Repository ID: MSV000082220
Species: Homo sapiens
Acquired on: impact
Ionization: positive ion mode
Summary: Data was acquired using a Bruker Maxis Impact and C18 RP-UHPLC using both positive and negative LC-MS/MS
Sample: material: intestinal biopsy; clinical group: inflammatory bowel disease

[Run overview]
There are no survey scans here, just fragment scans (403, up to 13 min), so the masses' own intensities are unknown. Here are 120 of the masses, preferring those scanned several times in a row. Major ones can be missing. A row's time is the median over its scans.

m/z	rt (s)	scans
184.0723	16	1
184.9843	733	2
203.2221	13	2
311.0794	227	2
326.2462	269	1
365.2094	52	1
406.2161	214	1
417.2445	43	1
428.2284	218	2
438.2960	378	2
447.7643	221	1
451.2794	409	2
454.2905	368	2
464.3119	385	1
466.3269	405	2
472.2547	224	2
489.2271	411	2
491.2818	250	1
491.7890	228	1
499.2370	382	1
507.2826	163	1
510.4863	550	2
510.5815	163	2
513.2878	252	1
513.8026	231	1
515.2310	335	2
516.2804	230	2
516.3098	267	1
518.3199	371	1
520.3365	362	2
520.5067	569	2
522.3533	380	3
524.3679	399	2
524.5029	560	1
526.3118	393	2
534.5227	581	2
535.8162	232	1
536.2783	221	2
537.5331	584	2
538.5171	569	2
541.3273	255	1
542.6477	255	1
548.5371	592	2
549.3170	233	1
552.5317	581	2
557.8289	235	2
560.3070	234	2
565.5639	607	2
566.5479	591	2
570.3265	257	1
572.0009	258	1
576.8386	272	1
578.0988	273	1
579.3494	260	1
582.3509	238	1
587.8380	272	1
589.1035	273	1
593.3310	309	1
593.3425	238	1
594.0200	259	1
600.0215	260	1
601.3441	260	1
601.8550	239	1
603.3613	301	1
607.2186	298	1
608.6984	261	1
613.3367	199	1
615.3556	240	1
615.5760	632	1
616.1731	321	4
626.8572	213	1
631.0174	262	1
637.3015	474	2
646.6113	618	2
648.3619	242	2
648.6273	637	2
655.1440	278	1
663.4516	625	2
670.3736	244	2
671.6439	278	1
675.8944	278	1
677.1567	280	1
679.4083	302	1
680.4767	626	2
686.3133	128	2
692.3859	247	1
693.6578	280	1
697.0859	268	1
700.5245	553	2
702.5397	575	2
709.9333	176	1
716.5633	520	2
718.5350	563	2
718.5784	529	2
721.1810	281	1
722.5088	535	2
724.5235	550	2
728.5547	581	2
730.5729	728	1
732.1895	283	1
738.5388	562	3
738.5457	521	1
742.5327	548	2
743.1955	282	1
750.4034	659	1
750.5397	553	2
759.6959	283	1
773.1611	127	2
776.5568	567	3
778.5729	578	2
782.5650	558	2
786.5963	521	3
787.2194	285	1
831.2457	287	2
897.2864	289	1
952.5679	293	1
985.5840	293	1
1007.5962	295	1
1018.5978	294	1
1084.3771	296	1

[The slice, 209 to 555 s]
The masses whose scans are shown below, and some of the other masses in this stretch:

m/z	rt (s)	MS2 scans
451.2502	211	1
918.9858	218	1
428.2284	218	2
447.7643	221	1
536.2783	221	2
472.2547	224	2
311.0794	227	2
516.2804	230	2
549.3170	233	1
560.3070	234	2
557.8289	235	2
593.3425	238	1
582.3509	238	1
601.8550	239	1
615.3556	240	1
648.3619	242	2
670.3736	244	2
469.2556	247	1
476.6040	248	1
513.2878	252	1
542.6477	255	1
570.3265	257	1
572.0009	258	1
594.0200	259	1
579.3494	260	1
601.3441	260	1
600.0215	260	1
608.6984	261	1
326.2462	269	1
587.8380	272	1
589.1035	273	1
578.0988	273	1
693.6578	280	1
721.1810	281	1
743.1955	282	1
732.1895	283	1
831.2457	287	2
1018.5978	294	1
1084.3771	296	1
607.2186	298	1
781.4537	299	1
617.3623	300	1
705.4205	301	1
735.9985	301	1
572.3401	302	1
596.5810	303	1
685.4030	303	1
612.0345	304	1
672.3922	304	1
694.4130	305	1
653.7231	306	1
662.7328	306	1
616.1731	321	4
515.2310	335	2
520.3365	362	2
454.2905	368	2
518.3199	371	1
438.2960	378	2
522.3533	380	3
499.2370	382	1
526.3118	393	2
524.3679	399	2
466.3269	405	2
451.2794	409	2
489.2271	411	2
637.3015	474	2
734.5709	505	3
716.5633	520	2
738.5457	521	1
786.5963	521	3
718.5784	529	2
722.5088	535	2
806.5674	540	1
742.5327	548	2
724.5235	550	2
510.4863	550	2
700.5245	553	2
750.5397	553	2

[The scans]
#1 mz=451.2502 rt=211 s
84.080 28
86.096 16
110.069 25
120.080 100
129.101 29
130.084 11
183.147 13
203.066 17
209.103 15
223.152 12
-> Small ions: 120.080 C8H10N+, 86.096 C5H12N+, 84.080 C5H10N+. Possible markers: 120.080 (phenylalanine immonium), 86.096 (leucine or isoleucine immonium), 84.080 (lysine or pipecolate immonium).

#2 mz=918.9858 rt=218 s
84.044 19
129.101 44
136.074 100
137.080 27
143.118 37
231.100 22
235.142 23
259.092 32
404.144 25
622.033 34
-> Small ions: 84.044 C4H6NO+. Possible markers: 84.044 (glutamate or glutamine fragment).

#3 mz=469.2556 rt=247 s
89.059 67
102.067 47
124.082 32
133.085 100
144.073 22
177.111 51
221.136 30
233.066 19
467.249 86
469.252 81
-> Small ions: 89.059 C4H9O2+. Possible markers: 89.059 (polyethylene glycol unit).

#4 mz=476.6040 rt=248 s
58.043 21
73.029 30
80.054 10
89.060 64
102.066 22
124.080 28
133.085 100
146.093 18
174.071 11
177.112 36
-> Small ions: 89.060 C4H9O2+. Possible markers: 89.060 (polyethylene glycol unit).

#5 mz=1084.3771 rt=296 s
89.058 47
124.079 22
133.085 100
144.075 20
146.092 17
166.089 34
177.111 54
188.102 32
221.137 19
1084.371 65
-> No confident match or formula.

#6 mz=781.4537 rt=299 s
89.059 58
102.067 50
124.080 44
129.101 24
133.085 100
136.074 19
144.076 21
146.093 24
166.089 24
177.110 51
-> Small ions: 129.101 C6H13N2O+, 89.059 C4H9O2+. Possible markers: 89.059 (polyethylene glycol unit).

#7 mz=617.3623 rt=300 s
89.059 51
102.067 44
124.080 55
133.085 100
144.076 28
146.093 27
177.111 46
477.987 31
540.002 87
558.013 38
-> Small ions: 89.059 C4H9O2+. Possible markers: 89.059 (polyethylene glycol unit).

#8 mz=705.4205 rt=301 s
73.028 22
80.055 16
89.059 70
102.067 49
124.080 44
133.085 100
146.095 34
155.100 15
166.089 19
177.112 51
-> Small ions: 89.059 C4H9O2+, 73.028 C3H5O2+. Possible markers: 89.059 (polyethylene glycol unit).

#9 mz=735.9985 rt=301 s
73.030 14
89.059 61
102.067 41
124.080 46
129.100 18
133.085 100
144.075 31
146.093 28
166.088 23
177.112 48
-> Small ions: 89.059 C4H9O2+. Possible markers: 89.059 (polyethylene glycol unit).

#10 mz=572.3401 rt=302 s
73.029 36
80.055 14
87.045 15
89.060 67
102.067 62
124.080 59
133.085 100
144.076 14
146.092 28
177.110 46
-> Small ions: 89.060 C4H9O2+. Possible markers: 89.060 (polyethylene glycol unit).

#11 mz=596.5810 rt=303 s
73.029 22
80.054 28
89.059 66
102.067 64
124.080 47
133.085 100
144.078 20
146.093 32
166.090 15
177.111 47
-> Small ions: 89.059 C4H9O2+, 73.029 C3H5O2+. Possible markers: 89.059 (polyethylene glycol unit).

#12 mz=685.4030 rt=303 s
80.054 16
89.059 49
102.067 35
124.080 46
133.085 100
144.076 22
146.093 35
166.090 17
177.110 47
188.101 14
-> Small ions: 89.059 C4H9O2+. Possible markers: 89.059 (polyethylene glycol unit).

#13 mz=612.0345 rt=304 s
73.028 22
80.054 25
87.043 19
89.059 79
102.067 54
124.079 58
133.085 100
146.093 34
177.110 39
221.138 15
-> Small ions: 89.059 C4H9O2+, 87.043 C4H7O2+, 73.028 C3H5O2+. Possible markers: 89.059 (polyethylene glycol unit).

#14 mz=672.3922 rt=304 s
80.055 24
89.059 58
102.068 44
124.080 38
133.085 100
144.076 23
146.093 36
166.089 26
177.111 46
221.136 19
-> Small ions: 89.059 C4H9O2+. Possible markers: 89.059 (polyethylene glycol unit).

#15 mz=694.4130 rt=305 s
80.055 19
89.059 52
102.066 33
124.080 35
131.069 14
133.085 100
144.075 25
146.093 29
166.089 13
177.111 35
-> Small ions: 89.059 C4H9O2+. Possible markers: 89.059 (polyethylene glycol unit).

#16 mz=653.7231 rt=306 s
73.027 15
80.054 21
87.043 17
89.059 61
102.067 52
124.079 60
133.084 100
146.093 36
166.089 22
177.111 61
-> Small ions: 89.059 C4H9O2+, 87.043 C4H7O2+, 73.027 C3H5O2+. Possible markers: 89.059 (polyethylene glycol unit).

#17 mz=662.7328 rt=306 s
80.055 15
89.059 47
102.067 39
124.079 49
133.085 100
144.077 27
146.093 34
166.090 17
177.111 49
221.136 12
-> Small ions: 89.059 C4H9O2+. Possible markers: 89.059 (polyethylene glycol unit).

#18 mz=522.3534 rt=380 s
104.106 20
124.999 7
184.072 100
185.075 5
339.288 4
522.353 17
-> Level 3: LPC 18:1 | C26H52NO7P | [M+H]+.
Peaks:
m/z 104.106 C5H14NO+
m/z 124.999 C2H6O4P+
m/z 184.072 C5H15NO4P+
m/z 339.288 C21H39O3+
m/z 522.353 C26H53NO7P+ (precursor)

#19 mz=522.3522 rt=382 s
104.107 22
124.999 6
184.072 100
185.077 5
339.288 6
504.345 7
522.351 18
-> [M+H]+ of LPC 18:1, C26H52NO7P (rule-based lipid annotation).
Peaks:
m/z 104.107 C5H14NO+
m/z 124.999 C2H6O4P+
m/z 184.072 C5H15NO4P+
m/z 339.288 C21H39O3+
m/z 522.351 C26H53NO7P+ (precursor)

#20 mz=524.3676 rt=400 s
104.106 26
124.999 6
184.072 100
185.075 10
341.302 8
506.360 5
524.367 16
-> Fragments are those of a lysophosphatidylcholine. Mass fits LPC 18:0, C26H54NO7P, as [M+H]+.
Peaks:
m/z 104.106 C5H14NO+
m/z 124.999 C2H6O4P+
m/z 184.072 C5H15NO4P+
m/z 341.302 C21H41O3+
m/z 506.360 C26H53NO6P+ (loss of H2O)
m/z 524.367 C26H55NO7P+ (precursor)

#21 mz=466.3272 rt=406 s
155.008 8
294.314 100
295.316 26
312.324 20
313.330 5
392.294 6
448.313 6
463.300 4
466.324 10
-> Likely formula C23H48NO6P ([M+H]+, ion C23H49NO6P+). Class: Glycerophospholipids.
Chance of each structure for C23H48NO6P [M+H]+:
CCCCCCCCC=CCCCCCCCCNCCOP(=O)(O)OCC(O)CO (in silico), p=0.09
other, p=0.91
Peaks:
m/z 294.314 C20H40N+
m/z 312.324 C20H42NO+
m/z 466.324 C23H49NO6P+ (precursor)

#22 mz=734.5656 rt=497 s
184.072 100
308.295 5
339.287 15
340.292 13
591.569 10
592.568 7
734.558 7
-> Lipid: PC 32:0 (C40H80NO8P, [M+H]+).
Peaks:
m/z 184.072 C5H15NO4P+
m/z 339.287 C21H39O3+
m/z 591.569 C39H75O3+
m/z 734.558 C40H81NO8P+ (precursor)

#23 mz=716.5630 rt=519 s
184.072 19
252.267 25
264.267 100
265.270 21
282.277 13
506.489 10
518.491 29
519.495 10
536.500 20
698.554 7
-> [M+H]+ of C40H77NO9. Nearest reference: HexCer 34:1;O3; the fit is partial. Belongs to hexosylceramide.
Peaks:
m/z 252.267 C17H34N+
m/z 264.267 C18H34N+
m/z 282.277 C18H36NO+
m/z 506.489 C33H64NO2+
m/z 518.491 C34H64NO2+
m/z 536.500 C34H66NO3+

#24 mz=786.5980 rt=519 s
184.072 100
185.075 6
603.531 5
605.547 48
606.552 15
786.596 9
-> [M+H]+ of PC 36:2, C44H84NO8P (rule-based lipid annotation).
Peaks:
m/z 184.072 C5H15NO4P+
m/z 603.531 C39H71O4+
m/z 605.547 C39H73O4+
m/z 786.596 C44H85NO8P+ (precursor)

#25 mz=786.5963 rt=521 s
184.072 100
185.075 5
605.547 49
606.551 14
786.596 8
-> Fragments are those of a phosphatidylcholine. Mass fits PC 36:2, C44H84NO8P, as [M+H]+. Sum composition; the individual chains are not resolved.
Peaks:
m/z 184.072 C5H15NO4P+
m/z 605.547 C39H73O4+
m/z 786.596 C44H85NO8P+ (precursor)

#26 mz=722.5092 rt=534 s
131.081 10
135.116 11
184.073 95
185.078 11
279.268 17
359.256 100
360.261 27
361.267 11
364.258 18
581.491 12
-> The ion is C41H73NO7P+.
Peaks:
m/z 135.116 C10H15+
m/z 184.073 C5H15NO4P+
m/z 279.268 C19H35O+
m/z 359.256 C23H35O3+
m/z 364.258 C18H39NO4P+
m/z 581.491 C39H65O3+

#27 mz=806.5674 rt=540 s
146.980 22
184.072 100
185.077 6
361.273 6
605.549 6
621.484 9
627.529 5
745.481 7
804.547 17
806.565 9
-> Likely formula C46H80NO8P ([M+H]+, ion C46H81NO8P+). Class: Glycerophospholipids. A better scan would help confirm this.
Peaks:
m/z 184.072 C5H15NO4P+
m/z 361.273 C23H37O3+
m/z 627.529 C41H71O4+
m/z 806.565 C46H81NO8P+ (precursor)

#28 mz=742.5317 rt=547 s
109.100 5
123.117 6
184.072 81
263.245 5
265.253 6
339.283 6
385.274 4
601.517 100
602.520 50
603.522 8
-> The ion is C41H77NO8P+. Class: Glycerophospholipids.
Peaks:
m/z 109.100 C8H13+
m/z 123.117 C9H15+
m/z 184.072 C5H15NO4P+
m/z 601.517 C39H69O4+

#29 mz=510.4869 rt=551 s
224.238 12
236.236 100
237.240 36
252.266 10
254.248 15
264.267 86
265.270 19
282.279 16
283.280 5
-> [M+H]+ of Cer 32:1;O2, C32H63NO3 (rule-based lipid annotation).
Peaks:
m/z 236.236 C16H30N+
m/z 254.248 C16H32NO+
m/z 264.267 C18H34N+

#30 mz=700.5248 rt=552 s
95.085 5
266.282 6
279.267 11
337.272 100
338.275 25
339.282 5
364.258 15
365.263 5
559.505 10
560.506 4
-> Likely formula C39H74NO7P ([M+H]+, ion C39H75NO7P+). Class: Glycerophospholipids.
Peaks:
m/z 95.085 C7H11+
m/z 266.282 C18H36N+
m/z 279.267 C19H35O+
m/z 337.272 C21H37O3+
m/z 364.258 C18H39NO4P+
m/z 559.505 C37H67O3+

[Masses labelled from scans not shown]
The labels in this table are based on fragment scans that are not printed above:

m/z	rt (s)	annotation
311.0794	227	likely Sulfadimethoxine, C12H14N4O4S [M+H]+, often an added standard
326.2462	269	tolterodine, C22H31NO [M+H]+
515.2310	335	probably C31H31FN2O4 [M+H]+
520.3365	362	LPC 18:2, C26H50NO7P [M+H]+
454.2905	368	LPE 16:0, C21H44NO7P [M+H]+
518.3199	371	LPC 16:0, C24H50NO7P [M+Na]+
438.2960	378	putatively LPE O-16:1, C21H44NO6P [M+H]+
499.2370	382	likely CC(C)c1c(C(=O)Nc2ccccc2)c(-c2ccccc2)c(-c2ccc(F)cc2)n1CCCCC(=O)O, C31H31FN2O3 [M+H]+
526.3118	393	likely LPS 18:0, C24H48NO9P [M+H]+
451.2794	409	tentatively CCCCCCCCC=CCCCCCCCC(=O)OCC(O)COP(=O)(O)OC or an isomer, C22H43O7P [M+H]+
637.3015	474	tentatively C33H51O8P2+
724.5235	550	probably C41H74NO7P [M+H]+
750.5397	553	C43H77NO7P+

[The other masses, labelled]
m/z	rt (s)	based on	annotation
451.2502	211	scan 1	unlabelled
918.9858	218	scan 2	unlabelled
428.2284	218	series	probably a PEG-type polymer or detergent, in a series 44.026 Da apart in neutral mass
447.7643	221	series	probably a PEG-type polymer or detergent, in a series 44.026 Da apart in neutral mass
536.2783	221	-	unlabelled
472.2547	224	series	probably a PEG-type polymer or detergent, in a series 44.026 Da apart in neutral mass
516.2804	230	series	probably a PEG-type polymer or detergent, in a series 44.026 Da apart in neutral mass
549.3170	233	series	probably a PEG-type polymer or detergent, in a series 44.026 Da apart in neutral mass
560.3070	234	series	probably a PEG-type polymer or detergent, in a series 44.026 Da apart in neutral mass
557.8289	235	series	probably a PEG-type polymer or detergent, in a series 44.026 Da apart in neutral mass
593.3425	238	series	probably a PEG-type polymer or detergent, in a series 44.026 Da apart in neutral mass
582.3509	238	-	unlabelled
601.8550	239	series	probably a PEG-type polymer or detergent, in a series 44.026 Da apart in neutral mass
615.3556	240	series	probably a PEG-type polymer or detergent, in a series 44.026 Da apart in neutral mass
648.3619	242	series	probably a PEG-type polymer or detergent, in a series 44.026 Da apart in neutral mass
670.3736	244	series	probably a PEG-type polymer or detergent, in a series 44.026 Da apart in neutral mass
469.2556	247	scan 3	unlabelled
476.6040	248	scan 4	unlabelled
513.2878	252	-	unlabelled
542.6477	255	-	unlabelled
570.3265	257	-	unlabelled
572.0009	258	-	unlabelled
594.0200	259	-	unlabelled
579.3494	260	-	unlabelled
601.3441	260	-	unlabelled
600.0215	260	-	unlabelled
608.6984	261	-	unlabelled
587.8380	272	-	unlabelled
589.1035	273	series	probably a PEG-type polymer or detergent, in a series 44.026 Da apart in neutral mass
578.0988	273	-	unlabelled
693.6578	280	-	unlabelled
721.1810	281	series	probably a PEG-type polymer or detergent, in a series 44.026 Da apart in neutral mass
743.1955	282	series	probably a PEG-type polymer or detergent, in a series 44.026 Da apart in neutral mass
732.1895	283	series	probably a PEG-type polymer or detergent, in a series 44.026 Da apart in neutral mass
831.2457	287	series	probably a PEG-type polymer or detergent, in a series 44.026 Da apart in neutral mass
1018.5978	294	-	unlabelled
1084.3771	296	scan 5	unlabelled
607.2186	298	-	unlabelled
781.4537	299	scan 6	unlabelled
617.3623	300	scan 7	unlabelled
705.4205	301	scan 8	unlabelled
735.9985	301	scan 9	unlabelled
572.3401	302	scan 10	unlabelled
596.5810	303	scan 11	unlabelled
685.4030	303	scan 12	unlabelled
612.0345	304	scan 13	unlabelled
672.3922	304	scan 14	unlabelled
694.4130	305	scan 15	unlabelled
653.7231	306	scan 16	unlabelled
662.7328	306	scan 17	unlabelled
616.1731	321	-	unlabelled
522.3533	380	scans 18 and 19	LPC 18:1, C26H52NO7P [M+H]+
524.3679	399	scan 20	LPC 18:0, C26H54NO7P [M+H]+
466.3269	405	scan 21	probably C23H48NO6P [M+H]+
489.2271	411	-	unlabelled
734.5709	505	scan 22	PC 32:0, C40H80NO8P [M+H]+
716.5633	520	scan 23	tentatively HexCer 34:1;O3 or an isomer, C40H77NO9 [M+H]+
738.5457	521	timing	probably [M+Na]+ of the molecule that gives 716.5633 (tentatively HexCer 34:1;O3 or an isomer)
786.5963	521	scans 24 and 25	PC 36:2, C44H84NO8P [M+H]+
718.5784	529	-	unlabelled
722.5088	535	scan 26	C41H73NO7P+
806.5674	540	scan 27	probably C46H80NO8P [M+H]+
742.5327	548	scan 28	C41H77NO8P+
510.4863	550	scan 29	Cer 32:1;O2, C32H63NO3 [M+H]+
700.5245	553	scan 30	probably C39H74NO7P [M+H]+

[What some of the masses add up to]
- At 520 s, 2 masses probably come from one molecule, tentatively HexCer 34:1;O3 or an isomer (C40H77NO9): 716.5633 [M+H]+ and 738.5457 [M+Na]+.